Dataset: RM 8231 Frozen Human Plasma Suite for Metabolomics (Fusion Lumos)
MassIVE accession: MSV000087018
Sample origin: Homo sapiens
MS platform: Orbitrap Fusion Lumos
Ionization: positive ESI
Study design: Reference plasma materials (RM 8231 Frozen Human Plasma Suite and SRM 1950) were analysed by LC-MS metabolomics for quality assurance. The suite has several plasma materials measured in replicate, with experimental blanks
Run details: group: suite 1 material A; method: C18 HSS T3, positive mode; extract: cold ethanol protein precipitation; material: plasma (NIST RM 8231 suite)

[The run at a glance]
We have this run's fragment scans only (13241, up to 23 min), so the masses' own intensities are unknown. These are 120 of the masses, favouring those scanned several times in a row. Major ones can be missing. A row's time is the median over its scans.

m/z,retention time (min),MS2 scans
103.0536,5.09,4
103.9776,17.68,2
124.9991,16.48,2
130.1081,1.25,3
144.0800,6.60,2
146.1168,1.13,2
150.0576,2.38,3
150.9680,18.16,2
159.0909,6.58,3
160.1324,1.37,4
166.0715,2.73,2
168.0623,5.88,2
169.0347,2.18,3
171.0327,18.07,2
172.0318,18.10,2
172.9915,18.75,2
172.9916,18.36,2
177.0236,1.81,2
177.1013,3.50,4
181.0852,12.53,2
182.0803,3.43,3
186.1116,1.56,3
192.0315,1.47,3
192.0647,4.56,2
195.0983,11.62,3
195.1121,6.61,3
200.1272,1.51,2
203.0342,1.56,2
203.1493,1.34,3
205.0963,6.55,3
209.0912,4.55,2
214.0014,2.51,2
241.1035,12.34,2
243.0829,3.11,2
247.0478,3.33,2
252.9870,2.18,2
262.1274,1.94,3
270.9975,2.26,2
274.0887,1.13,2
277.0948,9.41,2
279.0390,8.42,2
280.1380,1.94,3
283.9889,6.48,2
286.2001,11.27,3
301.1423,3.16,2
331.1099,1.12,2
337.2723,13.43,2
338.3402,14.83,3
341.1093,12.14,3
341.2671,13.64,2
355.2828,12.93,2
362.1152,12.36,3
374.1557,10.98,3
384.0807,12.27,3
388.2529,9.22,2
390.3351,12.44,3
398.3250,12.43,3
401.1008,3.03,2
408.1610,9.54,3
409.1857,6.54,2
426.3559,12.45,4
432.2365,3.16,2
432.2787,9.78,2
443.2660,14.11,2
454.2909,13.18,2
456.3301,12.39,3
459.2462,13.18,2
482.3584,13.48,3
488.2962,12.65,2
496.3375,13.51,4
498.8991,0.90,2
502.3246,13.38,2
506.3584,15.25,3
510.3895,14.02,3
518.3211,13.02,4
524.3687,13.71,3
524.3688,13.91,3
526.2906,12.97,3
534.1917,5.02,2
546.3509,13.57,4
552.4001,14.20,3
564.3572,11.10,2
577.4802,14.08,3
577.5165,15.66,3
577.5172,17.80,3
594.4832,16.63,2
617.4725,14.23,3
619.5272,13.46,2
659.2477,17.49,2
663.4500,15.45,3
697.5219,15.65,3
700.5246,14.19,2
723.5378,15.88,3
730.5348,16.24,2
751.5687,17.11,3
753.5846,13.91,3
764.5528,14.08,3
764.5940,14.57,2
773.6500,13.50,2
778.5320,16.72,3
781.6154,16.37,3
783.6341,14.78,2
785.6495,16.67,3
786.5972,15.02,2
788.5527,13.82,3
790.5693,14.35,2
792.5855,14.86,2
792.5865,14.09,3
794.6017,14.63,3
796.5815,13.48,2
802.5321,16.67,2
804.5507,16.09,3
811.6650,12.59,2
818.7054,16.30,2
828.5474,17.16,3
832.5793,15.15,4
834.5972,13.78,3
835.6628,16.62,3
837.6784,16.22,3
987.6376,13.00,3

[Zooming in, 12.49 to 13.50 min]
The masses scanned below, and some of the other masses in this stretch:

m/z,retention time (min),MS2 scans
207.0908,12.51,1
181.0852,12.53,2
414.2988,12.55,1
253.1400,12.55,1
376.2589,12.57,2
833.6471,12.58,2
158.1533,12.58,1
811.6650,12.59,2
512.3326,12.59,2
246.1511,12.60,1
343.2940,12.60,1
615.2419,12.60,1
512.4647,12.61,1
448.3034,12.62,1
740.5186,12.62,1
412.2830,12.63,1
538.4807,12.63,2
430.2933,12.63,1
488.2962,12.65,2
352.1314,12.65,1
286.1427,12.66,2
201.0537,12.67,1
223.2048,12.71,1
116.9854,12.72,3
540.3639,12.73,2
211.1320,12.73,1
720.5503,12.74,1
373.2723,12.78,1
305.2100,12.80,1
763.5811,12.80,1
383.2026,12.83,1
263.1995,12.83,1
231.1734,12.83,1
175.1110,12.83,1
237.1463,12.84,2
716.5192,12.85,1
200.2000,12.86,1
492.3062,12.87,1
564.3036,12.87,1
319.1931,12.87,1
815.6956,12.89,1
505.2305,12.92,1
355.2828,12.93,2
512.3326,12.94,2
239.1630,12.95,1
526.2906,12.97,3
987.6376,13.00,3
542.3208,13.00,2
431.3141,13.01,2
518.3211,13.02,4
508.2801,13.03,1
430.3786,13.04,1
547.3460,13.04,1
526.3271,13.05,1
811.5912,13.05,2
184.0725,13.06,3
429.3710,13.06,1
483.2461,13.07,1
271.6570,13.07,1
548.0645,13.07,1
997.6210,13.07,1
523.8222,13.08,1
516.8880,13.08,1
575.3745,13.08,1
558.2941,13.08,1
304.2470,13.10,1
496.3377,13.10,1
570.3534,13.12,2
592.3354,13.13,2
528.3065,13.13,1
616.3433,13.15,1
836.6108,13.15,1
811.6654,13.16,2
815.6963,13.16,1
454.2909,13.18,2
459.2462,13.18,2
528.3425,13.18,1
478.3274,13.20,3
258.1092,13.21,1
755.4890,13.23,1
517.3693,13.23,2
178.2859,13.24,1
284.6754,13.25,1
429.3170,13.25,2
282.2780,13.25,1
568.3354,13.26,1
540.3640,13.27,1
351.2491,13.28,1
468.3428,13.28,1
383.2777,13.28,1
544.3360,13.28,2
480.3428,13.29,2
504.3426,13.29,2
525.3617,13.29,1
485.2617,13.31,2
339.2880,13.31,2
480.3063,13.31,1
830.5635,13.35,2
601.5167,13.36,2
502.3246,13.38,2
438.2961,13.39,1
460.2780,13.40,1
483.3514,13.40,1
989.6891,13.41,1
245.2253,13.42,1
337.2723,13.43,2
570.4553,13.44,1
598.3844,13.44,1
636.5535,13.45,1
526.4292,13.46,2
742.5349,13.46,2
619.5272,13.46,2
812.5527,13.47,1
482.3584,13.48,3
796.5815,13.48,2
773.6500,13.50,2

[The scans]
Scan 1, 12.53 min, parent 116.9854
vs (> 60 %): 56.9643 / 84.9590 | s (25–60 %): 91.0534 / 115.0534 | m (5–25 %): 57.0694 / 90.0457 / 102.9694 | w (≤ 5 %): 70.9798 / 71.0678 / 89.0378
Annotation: Reads as calcium adduct ion (CaC2H5O3+).

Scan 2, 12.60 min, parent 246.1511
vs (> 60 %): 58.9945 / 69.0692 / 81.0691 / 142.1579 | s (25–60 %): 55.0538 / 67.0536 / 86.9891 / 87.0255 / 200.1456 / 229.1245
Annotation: [M+H]+ of C12H23NO2S, probably 2-octyl-1,3-thiazolidine-4-carboxylic acid, CCCCCCCCC1NC(C(=O)O)CS1. Likely class: Carboxylic acids and derivatives.
Peak formulas, by exact mass: 229.1245: C12H21O2S+ loss of NH3; 200.1456: C11H22NS+ loss of CH2O2; 142.1579: C9H20N+ loss of C3H4O2S; 87.0255: C4H7S+ loss of C8H17NO2; 86.9891: C3H3OS+ loss of C9H21NO; 81.0691: C6H9+ loss of C6H15NO2S; 69.0692: C5H9+ loss of C7H15NO2S; 67.0536: C5H7+ loss of C7H17NO2S; 58.9945: C2H3S+ loss of C10H21NO2; 55.0538: C4H7+ loss of C8H17NO2S
Possible structures for C12H23NO2S [M+H]+ (probability): 2-octyl-1,3-thiazolidine-4-carboxylic acid, CCCCCCCCC1NC(C(=O)O)CS1 (0.73); something else (0.27)

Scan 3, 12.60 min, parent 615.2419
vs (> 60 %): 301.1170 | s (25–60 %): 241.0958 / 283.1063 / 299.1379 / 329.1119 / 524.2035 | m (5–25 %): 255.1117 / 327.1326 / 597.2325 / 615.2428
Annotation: Ion C33H35N4O8+, likely [M+H]+ of C33H34N4O8; structure open. Likely class: Tetrapyrroles and derivatives.
Peak formulas, by exact mass: 615.2428: precursor; 524.2035: C32H30NO6+ loss of CH5N3O2; 329.1119: C17H17N2O5+; 327.1326: C18H19N2O4+; 301.1170: C16H17N2O4+; 283.1063: C16H15N2O3+; 255.1117: C15H15N2O2+; 241.0958: C14H13N2O2+

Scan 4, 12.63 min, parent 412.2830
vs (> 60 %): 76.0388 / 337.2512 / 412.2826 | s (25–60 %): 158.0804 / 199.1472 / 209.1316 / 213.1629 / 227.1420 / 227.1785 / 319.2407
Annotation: The ion is C26H38NO3+. Likely class: Steroids and steroid derivatives. May be an in-source fragment.
Peak formulas, by exact mass: 412.2826: precursor; 337.2512: C24H33O+ loss of C2H5NO2; 319.2407: C24H31+ loss of C2H7NO3; 227.1785: C17H23+ loss of C9H15NO3; 227.1420: C16H19O+ loss of C10H19NO2; 213.1629: C16H21+ loss of C10H17NO3; 209.1316: C16H17+; 199.1472: C15H19+; 158.0804: C7H12NO3+; 76.0388: C2H6NO2+

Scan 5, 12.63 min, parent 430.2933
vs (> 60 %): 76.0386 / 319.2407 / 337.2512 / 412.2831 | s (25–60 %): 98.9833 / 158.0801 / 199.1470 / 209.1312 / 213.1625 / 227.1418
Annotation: The ion is C26H40NO4+.
Peak formulas, by exact mass: 337.2512: C24H33O+ loss of C2H7NO3; 319.2407: C24H31+; 227.1418: C16H19O+; 213.1625: C16H21+; 209.1312: C16H17+; 199.1470: C15H19+; 158.0801: C7H12NO3+; 76.0386: C2H6NO2+

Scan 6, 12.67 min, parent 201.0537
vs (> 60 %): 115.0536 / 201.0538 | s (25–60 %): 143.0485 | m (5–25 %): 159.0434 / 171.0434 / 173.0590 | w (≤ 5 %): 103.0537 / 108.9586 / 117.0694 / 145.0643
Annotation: Level 3: related to the [M+H]+ ion of 1-hydroxy-2-naphthoic acid, O=C(O)c1ccc2ccccc2c1O, with +C (+12.0000 Da). Likely C12H8O3, observed as [M+H]+. The formula is firmer than the structure.
Peak formulas, by exact mass: 201.0538: precursor; 173.0590: C11H9O2+ loss of CO; 171.0434: C11H7O2+ loss of CH2O; 143.0485: C10H7O+ loss of C2H2O2; 117.0694: C9H9+ loss of C3O3; 115.0536: C9H7+ loss of C3H2O3; 103.0537: C8H7+ loss of C4H2O3

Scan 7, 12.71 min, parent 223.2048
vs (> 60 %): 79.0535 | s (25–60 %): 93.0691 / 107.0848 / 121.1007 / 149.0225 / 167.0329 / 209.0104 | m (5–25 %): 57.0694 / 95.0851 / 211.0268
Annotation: Ion C15H27O+, likely [M+H]+ of C15H26O; structure open.
Peak formulas, by exact mass: 121.1007: C9H13+ loss of C6H14O; 107.0848: C8H11+ loss of C7H16O; 95.0851: C7H11+ loss of C8H16O; 93.0691: C7H9+ loss of C8H18O; 79.0535: C6H7+ loss of C9H20O; 57.0694: C4H9+ loss of C11H18O
Possible structures for C15H26O [M+H]+ (probability): nerolidol, C=CC(C)(O)CCC=C(C)CCC=C(C)C (0.10); Bisabolol, CC(C)=CCCC(C)(O)C1CC=C(C)CC1 (0.06); something else (0.84)

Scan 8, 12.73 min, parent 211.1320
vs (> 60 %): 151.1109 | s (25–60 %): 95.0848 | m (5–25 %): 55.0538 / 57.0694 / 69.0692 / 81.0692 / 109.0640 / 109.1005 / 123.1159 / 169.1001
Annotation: The ion is C12H19O3+.
Peak formulas, by exact mass: 151.1109: C10H15O+ loss of C2H4O2; 123.1159: C9H15+ loss of C3H4O3; 109.1005: C8H13+ loss of C4H6O3; 109.0640: C7H9O+ loss of C5H10O2; 95.0848: C7H11+ loss of C5H8O3; 81.0692: C6H9+ loss of C6H10O3; 69.0692: C5H9+ loss of C7H10O3; 57.0694: C4H9+ loss of C8H10O3; 55.0538: C4H7+ loss of C8H12O3

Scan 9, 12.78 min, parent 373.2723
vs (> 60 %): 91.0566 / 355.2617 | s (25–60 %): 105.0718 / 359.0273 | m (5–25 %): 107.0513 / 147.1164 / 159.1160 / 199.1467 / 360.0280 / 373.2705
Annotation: The ion is C24H37O3+.
Peak formulas, by exact mass: 373.2705: precursor; 355.2617: C24H35O2+ loss of H2O; 199.1467: C15H19+ loss of C9H18O3; 159.1160: C12H15+; 147.1164: C11H15+

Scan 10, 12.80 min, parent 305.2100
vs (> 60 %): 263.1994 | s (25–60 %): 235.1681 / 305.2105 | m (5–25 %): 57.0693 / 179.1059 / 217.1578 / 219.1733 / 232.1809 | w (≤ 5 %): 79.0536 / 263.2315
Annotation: The ion is C19H29O3+.
Peak formulas, by exact mass: 305.2105: precursor; 263.1994: C17H27O2+ loss of C2H2O; 235.1681: C15H23O2+ loss of C4H6O; 219.1733: C15H23O+ loss of C4H6O2; 217.1578: C15H21O+ loss of C4H8O2; 179.1059: C11H15O2+ loss of C8H14O; 79.0536: C6H7+; 57.0693: C4H9+

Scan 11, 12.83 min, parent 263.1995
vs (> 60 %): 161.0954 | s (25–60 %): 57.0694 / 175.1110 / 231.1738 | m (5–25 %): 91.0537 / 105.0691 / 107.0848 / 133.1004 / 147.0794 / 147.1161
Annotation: The ion is C17H27O2+.
Peak formulas, by exact mass: 175.1110: C12H15O+ loss of C5H12O; 161.0954: C11H13O+ loss of C6H14O; 147.1161: C11H15+ loss of C6H12O2; 147.0794: C10H11O+ loss of C7H16O; 133.1004: C10H13+ loss of C7H14O2; 107.0848: C8H11+ loss of C9H16O2; 105.0691: C8H9+ loss of C9H18O2; 91.0537: C7H7+ loss of C10H20O2; 57.0694: C4H9+

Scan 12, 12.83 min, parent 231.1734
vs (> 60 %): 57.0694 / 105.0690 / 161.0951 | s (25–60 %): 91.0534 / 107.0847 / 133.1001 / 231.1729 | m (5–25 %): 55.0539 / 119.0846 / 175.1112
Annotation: The ion is C16H23O+.
Peak formulas, by exact mass: 231.1729: precursor; 175.1112: C12H15O+ loss of C4H8; 161.0951: C11H13O+ loss of C5H10; 133.1001: C10H13+ loss of C6H10O; 119.0846: C9H11+ loss of C7H12O; 107.0847: C8H11+ loss of C8H12O; 105.0690: C8H9+ loss of C8H14O; 91.0534: C7H7+ loss of C9H16O; 57.0694: C4H9+ loss of C12H14O; 55.0539: C4H7+ loss of C12H16O

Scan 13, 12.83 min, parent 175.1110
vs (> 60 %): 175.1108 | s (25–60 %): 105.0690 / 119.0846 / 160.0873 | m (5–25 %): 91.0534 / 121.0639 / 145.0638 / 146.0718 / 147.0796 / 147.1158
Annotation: The ion is C12H15O+.
Peak formulas, by exact mass: 175.1108: precursor; 160.0873: C11H12O+•; 147.1158: C11H15+ loss of CO; 147.0796: C10H11O+ loss of C2H4; 146.0718: C10H10O+•; 145.0638: C10H9O+ loss of C2H6; 121.0639: C8H9O+ loss of C4H6; 119.0846: C9H11+ loss of C3H4O; 105.0690: C8H9+ loss of C4H6O; 91.0534: C7H7+ loss of C5H8O

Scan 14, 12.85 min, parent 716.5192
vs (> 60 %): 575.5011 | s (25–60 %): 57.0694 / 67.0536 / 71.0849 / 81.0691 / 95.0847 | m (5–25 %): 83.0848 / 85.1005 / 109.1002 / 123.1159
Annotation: The ion is C39H75NO8P+. Likely class: Glycerophospholipids.
Peak formulas, by exact mass: 575.5011: C37H67O4+ loss of C2H8NO4P; 123.1159: C9H15+; 109.1002: C8H13+; 95.0847: C7H11+; 85.1005: C6H13+; 83.0848: C6H11+; 81.0691: C6H9+; 71.0849: C5H11+; 67.0536: C5H7+; 57.0694: C4H9+

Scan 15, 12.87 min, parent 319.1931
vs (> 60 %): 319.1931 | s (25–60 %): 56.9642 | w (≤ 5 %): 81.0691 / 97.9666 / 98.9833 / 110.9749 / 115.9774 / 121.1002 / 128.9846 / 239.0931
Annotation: Low-mass fragments fit 121.1002 C9H13+, 81.0691 C6H9+.

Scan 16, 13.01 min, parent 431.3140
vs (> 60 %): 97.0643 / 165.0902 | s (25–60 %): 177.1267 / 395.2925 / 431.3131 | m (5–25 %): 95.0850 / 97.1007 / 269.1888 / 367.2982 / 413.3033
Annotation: The ion is C27H43O4+. Likely class: Steroids and steroid derivatives.
Peak formulas, by exact mass: 431.3131: precursor; 413.3033: C27H41O3+ loss of H2O; 395.2925: C27H39O2+ loss of 2 H2O; 269.1888: C19H25O+ loss of C8H18O3; 177.1267: C12H17O+; 165.0902: C10H13O2+; 97.1007: C7H13+; 97.0643: C6H9O+; 95.0850: C7H11+

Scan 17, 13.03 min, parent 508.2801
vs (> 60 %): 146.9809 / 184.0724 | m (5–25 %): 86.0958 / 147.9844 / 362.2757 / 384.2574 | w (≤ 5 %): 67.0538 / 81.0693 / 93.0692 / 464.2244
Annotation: Best ion formula, uncertain: C27H43NO6P+. Another ion of the same compound would help confirm this.
Peak formulas, by exact mass: 184.0724: C5H15NO4P+; 93.0692: C7H9+; 86.0958: C5H12N+; 81.0693: C6H9+; 67.0538: C5H7+

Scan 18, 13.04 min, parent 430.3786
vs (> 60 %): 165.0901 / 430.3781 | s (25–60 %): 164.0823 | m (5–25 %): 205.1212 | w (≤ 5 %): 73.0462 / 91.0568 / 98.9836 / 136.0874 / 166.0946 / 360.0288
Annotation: Low-mass fragments fit 165.0901 C10H13O2+. Formula candidates: C25H53NO2P+ 0.10.

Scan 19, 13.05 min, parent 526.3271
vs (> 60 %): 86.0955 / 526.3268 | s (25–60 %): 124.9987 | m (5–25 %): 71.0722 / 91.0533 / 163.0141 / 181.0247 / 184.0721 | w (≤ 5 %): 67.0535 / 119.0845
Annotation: A weak lead: LPC 20:4, C28H50NO7P, [M+H-H2O]+. Another ion of the same compound would help confirm this.
Peak formulas, by exact mass: 526.3268: precursor; 184.0721: C5H15NO4P+; 181.0247: C5H10O5P+; 163.0141: C5H8O4P+; 124.9987: C2H6O4P+; 119.0845: C9H11+; 91.0533: C7H7+; 86.0955: C5H12N+; 67.0535: C5H7+

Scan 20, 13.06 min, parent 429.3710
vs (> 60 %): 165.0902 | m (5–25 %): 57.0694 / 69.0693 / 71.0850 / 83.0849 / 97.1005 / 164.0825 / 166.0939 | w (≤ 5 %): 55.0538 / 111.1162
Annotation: Ion C29H49O2+, likely [M+H]+ of C29H48O2; structure open. Likely class: Prenol lipids.
Peak formulas, by exact mass: 165.0902: C10H13O2+; 111.1162: C8H15+; 97.1005: C7H13+; 83.0849: C6H11+; 71.0850: C5H11+; 69.0693: C5H9+; 57.0694: C4H9+
Possible structures for C29H48O2 [M+H]+ (probability): Cc1c(C)c2c(c(C)c1O)C=CC(C)(CCCC(C)CCCC(C)CCCC(C)C)O2 (0.13); C=C(C)C(CCC(C)CCCC(C)C)CCC1(C)CCc2c(C)c(O)c(C)c(C)c2O1 (0.03); something else (0.84)

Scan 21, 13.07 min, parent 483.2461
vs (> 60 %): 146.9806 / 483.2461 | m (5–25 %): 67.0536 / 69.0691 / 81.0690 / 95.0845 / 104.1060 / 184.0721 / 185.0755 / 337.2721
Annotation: Best ion formula, uncertain: C23H41NaO7P+. Another ion of the same compound would help confirm this.
Peak formulas, by exact mass: 483.2461: precursor; 337.2721: C21H37O3+ loss of C2H4NaO4P; 146.9806: C2H5NaO4P+; 95.0845: C7H11+; 81.0690: C6H9+; 69.0691: C5H9+; 67.0536: C5H7+

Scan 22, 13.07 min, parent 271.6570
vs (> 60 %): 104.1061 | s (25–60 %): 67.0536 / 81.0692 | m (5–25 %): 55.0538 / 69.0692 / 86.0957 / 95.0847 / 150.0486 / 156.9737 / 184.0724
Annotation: Low-mass fragments fit 69.0692 C5H9+, 67.0536 C5H7+, 55.0538 C4H7+.

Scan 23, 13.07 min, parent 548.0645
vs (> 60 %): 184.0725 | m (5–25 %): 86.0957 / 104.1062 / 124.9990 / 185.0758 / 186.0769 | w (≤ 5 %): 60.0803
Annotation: Low-mass fragments fit 104.1062 C5H14NO+, 86.0957 C5H12N+. Possible markers: 104.1062 (choline). Formula candidates: C15H24N3O15P2+ 0.49.

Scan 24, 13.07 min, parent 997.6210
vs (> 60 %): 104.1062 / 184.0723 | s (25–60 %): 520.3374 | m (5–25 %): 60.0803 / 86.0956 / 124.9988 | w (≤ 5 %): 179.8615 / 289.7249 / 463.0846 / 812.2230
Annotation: Low-mass fragments fit 104.1062 C5H14NO+, 86.0956 C5H12N+, 60.0803 C3H10N+. Possible markers: 104.1062 (choline).

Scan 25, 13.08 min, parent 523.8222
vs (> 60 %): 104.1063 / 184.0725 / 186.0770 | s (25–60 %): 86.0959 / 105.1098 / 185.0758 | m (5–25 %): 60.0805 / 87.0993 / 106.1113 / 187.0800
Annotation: Low-mass fragments fit 104.1063 C5H14NO+, 86.0959 C5H12N+, 60.0805 C3H10N+. Possible markers: 104.1063 (choline).

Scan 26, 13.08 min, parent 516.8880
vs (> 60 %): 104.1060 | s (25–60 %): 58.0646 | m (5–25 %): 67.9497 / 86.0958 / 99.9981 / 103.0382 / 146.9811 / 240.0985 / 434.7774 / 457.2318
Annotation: Low-mass fragments fit 104.1060 C5H14NO+, 103.0382 C4H7O3+, 86.0958 C5H12N+, 58.0646 C3H8N+. Possible markers: 104.1060 (choline), 86.0958 (leucine or isoleucine immonium).

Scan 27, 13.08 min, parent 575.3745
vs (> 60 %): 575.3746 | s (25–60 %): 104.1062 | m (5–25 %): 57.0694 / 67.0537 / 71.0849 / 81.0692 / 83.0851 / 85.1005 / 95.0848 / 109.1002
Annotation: Low-mass fragments fit 109.1002 C8H13+, 104.1062 C5H14NO+, 95.0848 C7H11+, 85.1005 C6H13+, 83.0851 C6H11+, 81.0692 C6H9+, 71.0849 C5H11+, 67.0537 C5H7+, 57.0694 C4H9+. Possible markers: 104.1062 (choline).

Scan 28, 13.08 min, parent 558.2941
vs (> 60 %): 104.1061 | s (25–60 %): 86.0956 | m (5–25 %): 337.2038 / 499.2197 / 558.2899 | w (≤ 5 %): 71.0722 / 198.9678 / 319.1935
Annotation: A weak lead: LPC 18:2, C26H50NO7P, [M+K]+.
Peak formulas, by exact mass: 558.2899: precursor; 499.2197: C23H41KO7P+ loss of C3H9N; 104.1061: C5H14NO+; 86.0956: C5H12N+

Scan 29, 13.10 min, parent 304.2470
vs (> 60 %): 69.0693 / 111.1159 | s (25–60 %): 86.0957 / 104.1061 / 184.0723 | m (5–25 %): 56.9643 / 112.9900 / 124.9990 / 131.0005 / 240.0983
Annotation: Low-mass fragments fit 111.1159 C8H15+, 104.1061 C5H14NO+, 86.0957 C5H12N+, 69.0693 C5H9+. Possible markers: 104.1061 (choline).

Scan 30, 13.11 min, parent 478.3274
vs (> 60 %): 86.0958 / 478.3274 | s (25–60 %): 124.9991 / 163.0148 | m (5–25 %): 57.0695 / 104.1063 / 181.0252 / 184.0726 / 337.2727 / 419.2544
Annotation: Likely the lipid LPC 16:0 (C24H50NO7P, [M+H-H2O]+).
Peak formulas, by exact mass: 478.3274: precursor; 184.0726: C5H15NO4P+; 181.0252: C5H10O5P+; 163.0148: C5H8O4P+; 124.9991: C2H6O4P+; 104.1063: C5H14NO+; 86.0958: C5H12N+; 57.0695: C4H9+

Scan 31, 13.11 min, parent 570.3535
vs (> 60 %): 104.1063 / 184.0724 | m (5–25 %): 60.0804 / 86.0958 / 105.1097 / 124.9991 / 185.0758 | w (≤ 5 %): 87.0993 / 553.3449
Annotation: lysophosphatidylcholine; LPC 22:5; C30H52NO7P; [M+H]+.
Peak formulas, by exact mass: 184.0724: C5H15NO4P+; 124.9991: C2H6O4P+; 104.1063: C5H14NO+; 86.0958: C5H12N+; 60.0804: C3H10N+

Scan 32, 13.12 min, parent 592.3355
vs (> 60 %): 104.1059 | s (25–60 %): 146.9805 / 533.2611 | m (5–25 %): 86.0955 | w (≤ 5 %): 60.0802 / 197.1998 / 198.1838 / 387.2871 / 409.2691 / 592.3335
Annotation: Comes out with scan 31, and together they fit one molecule, C30H52NO7P, as [M+H]+ there and [M+Na]+ here. Likely the lipid LPC 22:5 (C30H52NO7P, [M+Na]+).
Peak formulas, by exact mass: 592.3335: precursor; 533.2611: C27H43NaO7P+ loss of C3H9N; 146.9805: C2H5NaO4P+; 104.1059: C5H14NO+; 86.0955: C5H12N+

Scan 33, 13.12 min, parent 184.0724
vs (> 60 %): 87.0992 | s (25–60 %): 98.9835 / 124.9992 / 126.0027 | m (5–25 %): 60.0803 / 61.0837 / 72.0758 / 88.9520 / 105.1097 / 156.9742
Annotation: The ion is C5H15NO4P+. Some main peaks are unassigned, so the spectrum may be mixed.

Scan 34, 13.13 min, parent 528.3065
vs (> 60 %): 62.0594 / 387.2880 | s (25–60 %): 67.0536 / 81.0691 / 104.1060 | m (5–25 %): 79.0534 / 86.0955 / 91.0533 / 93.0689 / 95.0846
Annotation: lysophosphatidylethanolamine; LPE 22:5; C27H46NO7P; [M+H]+. The chain is known only by its carbons and double bonds.
Peak formulas, by exact mass: 95.0846: C7H11+; 93.0689: C7H9+; 91.0533: C7H7+; 81.0691: C6H9+; 79.0534: C6H7+; 67.0536: C5H7+; 62.0594: C2H8NO+

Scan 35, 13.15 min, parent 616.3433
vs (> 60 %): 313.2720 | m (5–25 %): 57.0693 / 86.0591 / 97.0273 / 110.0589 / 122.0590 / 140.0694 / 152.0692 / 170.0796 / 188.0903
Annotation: Ion C27H55NO12P+, likely [M+H]+ of C27H54NO12P; structure open. Likely class: Glycerophospholipids.
Peak formulas, by exact mass: 313.2720: C19H37O3+; 188.0903: C8H14NO4+; 170.0796: C8H12NO3+; 152.0692: C8H10NO2+; 140.0694: C7H10NO2+; 122.0590: C7H8NO+; 110.0589: C6H8NO+; 97.0273: C5H5O2+; 86.0591: C4H8NO+; 57.0693: C4H9+

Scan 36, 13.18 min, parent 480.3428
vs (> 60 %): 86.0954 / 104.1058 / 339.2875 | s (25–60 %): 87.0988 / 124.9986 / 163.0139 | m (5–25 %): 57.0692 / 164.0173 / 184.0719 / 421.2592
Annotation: Formula candidates: C24H51NO6P+ 0.70. The first would be C24H50NO6P as [M+H]+. Under C24H51NO6P+: peaks explained: 339.2875 C21H39O3+, 184.0719 C5H15NO4P+, 163.0139 C5H8O4P+, 124.9986 C2H6O4P+, 104.1058 C5H14NO+, 86.0954 C5H12N+, 57.0692 C4H9+.

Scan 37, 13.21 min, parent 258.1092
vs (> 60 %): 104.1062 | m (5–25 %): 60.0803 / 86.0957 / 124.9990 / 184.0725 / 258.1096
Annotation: The ion is C8H21NO6P+. Likely class: Glycerophospholipids.
Peak formulas, by exact mass: 258.1096: precursor; 184.0725: C5H15NO4P+ loss of C3H6O2; 124.9990: C2H6O4P+ loss of C6H15NO2; 104.1062: C5H14NO+ loss of C3H7O5P; 86.0957: C5H12N+ loss of C3H9O6P; 60.0803: C3H10N+ loss of C5H11O6P

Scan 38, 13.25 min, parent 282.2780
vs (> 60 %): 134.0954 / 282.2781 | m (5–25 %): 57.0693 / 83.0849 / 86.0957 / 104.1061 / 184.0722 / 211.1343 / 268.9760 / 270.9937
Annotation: Best ion formula, uncertain: C18H36NO+. May be an in-source fragment.

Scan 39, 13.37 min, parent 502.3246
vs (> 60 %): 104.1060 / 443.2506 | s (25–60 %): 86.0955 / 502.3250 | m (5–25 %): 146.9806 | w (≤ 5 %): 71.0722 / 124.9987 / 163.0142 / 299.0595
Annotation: The ion is C24H50NNaO6P+. Likely class: Glycerophospholipids.
Peak formulas, by exact mass: 502.3250: precursor; 443.2506: C21H41NaO6P+ loss of C3H9N; 146.9806: C2H5NaO4P+; 104.1060: C5H14NO+; 86.0955: C5H12N+

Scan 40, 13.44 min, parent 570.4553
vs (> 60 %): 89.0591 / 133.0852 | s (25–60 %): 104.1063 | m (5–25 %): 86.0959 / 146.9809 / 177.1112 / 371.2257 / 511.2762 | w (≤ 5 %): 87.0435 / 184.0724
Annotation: The ion is C29H64NO9+. Likely class: Organooxygen compounds.
Peak formulas, by exact mass: 371.2257: C16H35O9+ loss of C13H29N; 177.1112: C8H17O4+; 133.0852: C6H13O3+; 89.0591: C4H9O2+

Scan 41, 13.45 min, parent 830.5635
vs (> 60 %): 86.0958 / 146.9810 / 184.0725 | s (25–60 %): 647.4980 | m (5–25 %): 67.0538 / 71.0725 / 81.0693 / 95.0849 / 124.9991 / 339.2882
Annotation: Ion C46H82NNaO8P+, likely [M+Na]+ of C46H82NO8P; structure open. Likely class: Glycerophospholipids.
Peak formulas, by exact mass: 146.9810: C2H5NaO4P+; 95.0849: C7H11+; 86.0958: C5H12N+; 81.0693: C6H9+; 67.0538: C5H7+

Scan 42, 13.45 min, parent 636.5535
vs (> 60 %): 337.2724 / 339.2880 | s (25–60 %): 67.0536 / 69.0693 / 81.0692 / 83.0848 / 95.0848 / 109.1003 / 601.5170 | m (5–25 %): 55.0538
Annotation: Fragments are those of a diacylglycerol. Mass fits DG 18:1_18:2, C39H70O5, as [M+NH4]+.
Peak formulas, by exact mass: 339.2880: C21H39O3+; 109.1003: C8H13+; 95.0848: C7H11+; 83.0848: C6H11+; 81.0692: C6H9+; 69.0693: C5H9+; 67.0536: C5H7+; 55.0538: C4H7+

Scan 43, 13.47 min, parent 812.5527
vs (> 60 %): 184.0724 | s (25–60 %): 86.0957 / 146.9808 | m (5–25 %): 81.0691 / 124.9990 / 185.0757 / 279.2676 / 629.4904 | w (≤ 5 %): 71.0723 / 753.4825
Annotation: The ion is C46H80NNaO7P+. Likely class: Glycerophospholipids.
Peak formulas, by exact mass: 146.9808: C2H5NaO4P+; 86.0957: C5H12N+; 81.0691: C6H9+

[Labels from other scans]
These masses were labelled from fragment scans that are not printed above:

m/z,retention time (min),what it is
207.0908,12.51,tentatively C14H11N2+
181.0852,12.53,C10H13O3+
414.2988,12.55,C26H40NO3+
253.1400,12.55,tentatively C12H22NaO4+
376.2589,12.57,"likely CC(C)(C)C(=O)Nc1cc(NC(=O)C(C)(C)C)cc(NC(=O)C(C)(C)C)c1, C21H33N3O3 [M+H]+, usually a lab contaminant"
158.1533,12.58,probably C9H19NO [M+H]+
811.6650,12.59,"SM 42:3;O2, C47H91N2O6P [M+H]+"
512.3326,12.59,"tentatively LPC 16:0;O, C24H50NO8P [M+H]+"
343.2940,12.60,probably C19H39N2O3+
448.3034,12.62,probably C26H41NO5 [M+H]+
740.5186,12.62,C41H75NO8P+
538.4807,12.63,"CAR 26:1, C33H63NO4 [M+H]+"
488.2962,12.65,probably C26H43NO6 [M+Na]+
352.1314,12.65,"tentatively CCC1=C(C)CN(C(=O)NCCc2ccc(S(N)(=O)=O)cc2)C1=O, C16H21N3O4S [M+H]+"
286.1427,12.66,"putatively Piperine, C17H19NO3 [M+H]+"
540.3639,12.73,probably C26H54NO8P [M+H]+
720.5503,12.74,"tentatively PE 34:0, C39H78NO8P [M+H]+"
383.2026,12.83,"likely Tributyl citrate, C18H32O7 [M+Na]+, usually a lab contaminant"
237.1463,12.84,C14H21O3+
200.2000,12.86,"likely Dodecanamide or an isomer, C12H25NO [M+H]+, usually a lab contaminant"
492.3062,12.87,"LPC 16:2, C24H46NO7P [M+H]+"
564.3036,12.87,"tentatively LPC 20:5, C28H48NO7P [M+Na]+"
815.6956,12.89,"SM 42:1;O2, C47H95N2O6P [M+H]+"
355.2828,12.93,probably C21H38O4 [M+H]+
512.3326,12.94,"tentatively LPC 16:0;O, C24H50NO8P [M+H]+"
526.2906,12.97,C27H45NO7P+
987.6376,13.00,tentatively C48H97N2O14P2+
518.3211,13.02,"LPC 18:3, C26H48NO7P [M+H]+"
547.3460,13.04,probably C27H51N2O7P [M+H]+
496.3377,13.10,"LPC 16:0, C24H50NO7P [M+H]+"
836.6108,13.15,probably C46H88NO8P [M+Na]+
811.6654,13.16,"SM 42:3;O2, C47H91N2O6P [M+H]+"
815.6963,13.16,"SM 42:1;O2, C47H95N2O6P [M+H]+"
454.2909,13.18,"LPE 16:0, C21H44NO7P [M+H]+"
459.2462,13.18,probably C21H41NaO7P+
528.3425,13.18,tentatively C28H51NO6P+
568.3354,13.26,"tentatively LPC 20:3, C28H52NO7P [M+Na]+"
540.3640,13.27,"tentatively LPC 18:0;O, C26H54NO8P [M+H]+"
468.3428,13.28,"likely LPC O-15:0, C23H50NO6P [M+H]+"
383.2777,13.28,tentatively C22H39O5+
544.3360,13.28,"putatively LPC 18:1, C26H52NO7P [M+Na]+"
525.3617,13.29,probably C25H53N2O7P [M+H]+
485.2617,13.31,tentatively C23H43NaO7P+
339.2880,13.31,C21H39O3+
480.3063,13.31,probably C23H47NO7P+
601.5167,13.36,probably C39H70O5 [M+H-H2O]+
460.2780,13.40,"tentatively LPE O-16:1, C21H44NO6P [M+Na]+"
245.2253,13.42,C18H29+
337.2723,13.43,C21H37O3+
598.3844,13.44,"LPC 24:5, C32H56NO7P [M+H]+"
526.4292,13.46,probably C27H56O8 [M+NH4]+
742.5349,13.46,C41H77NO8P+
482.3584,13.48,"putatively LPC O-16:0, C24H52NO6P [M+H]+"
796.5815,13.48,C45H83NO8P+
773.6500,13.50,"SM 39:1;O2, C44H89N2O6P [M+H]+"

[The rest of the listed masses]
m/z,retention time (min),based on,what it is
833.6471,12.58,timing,probably [M+Na]+ of the molecule that gives 811.6650 (SM 42:3;O2)
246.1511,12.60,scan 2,"likely 2-octyl-1,3-thiazolidine-4-carboxylic acid, C12H23NO2S [M+H]+"
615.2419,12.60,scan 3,probably C33H34N4O8 [M+H]+
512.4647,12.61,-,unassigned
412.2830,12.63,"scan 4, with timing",probably [M+H-2H2O]+ of the molecule that gives 448.3034 (C26H41NO5)
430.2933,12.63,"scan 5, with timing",probably [M+H-H2O]+ of the molecule that gives 448.3034 (C26H41NO5)
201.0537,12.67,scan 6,probably C12H8O3 [M+H]+
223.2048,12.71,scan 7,probably C15H26O [M+H]+
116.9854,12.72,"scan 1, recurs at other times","probably a calcium adduct ion (perhaps background, or a peak's tail)"
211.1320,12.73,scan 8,C12H19O3+
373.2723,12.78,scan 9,C24H37O3+
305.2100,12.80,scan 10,C19H29O3+
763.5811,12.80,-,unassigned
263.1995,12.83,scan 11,C17H27O2+
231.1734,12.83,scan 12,C16H23O+
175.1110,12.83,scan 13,C12H15O+
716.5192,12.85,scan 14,C39H75NO8P+
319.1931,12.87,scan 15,unassigned
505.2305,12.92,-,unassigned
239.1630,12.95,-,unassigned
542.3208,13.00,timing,probably [M+Na]+ of the molecule that gives 558.2941 (tentatively LPC 18:2)
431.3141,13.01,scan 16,C27H43O4+
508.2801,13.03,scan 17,tentatively C27H43NO6P+
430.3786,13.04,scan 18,unassigned
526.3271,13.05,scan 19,"tentatively LPC 20:4, C28H50NO7P [M+H-H2O]+"
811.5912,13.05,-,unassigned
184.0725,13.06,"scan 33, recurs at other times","probably C5H15NO4P+ (the spectrum may be mixed) (perhaps background, or a peak's tail)"
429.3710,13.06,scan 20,probably C29H48O2 [M+H]+
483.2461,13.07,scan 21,tentatively C23H41NaO7P+
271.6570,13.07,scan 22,unassigned
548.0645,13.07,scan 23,unassigned
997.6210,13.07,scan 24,unassigned
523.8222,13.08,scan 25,unassigned
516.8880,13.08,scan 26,unassigned
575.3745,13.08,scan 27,unassigned
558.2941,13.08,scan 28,"tentatively LPC 18:2, C26H50NO7P [M+K]+"
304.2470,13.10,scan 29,unassigned
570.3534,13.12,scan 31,"LPC 22:5, C30H52NO7P [M+H]+"
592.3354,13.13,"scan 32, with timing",probably [M+Na]+ of the molecule that gives 570.3534 (LPC 22:5)
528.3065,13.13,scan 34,"LPE 22:5, C27H46NO7P [M+H]+"
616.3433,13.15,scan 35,probably C27H54NO12P [M+H]+
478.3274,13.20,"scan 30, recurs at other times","likely LPC 16:0, C24H50NO7P [M+H-H2O]+ (perhaps background, or a peak's tail)"
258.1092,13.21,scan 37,C8H21NO6P+
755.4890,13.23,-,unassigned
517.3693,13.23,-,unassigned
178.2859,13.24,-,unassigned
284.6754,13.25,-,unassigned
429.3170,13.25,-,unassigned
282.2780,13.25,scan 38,tentatively C18H36NO+
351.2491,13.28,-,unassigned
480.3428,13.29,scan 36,unassigned
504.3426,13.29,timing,probably [M+H-2H2O]+ of the molecule that gives 540.3640 (tentatively LPC 18:0;O)
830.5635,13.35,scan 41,probably C46H82NO8P [M+Na]+
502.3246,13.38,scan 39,C24H50NNaO6P+
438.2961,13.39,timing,probably [M+H]+ of the molecule that gives 460.2780 (tentatively LPE O-16:1)
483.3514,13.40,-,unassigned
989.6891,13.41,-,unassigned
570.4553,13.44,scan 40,C29H64NO9+
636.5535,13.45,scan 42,"DG 18:1_18:2, C39H70O5 [M+NH4]+"
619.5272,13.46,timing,probably [M+H]+ of the molecule that gives 636.5535 (DG 18:1_18:2)
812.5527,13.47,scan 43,C46H80NNaO7P+

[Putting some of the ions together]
- At 12.59 min, 2 masses probably come from one molecule, SM 42:3;O2 (C47H91N2O6P): 811.6650 [M+H]+ and 833.6471 [M+Na]+.
- At 12.62 min, 3 masses probably come from one molecule, C26H41NO5: 448.3034 [M+H]+, 430.2933 [M+H-H2O]+ and 412.2830 [M+H-2H2O]+.
- At 13.08 min, 2 masses probably come from one molecule, tentatively LPC 18:2 (C26H50NO7P): 558.2941 [M+K]+ and 542.3208 [M+Na]+.
- At 13.12 min, 2 masses probably come from one molecule, LPC 22:5 (C30H52NO7P): 570.3534 [M+H]+ and 592.3354 [M+Na]+.
- At 13.27 min, 2 masses probably come from one molecule, tentatively LPC 18:0;O (C26H54NO8P): 540.3640 [M+H]+ and 504.3426 [M+H-2H2O]+.
- At 13.40 min, 2 masses probably come from one molecule, tentatively LPE O-16:1 (C21H44NO6P): 460.2780 [M+Na]+ and 438.2961 [M+H]+.
- At 13.45 min, 2 masses probably come from one molecule, DG 18:1_18:2 (C39H70O5): 636.5535 [M+NH4]+ and 619.5272 [M+H]+.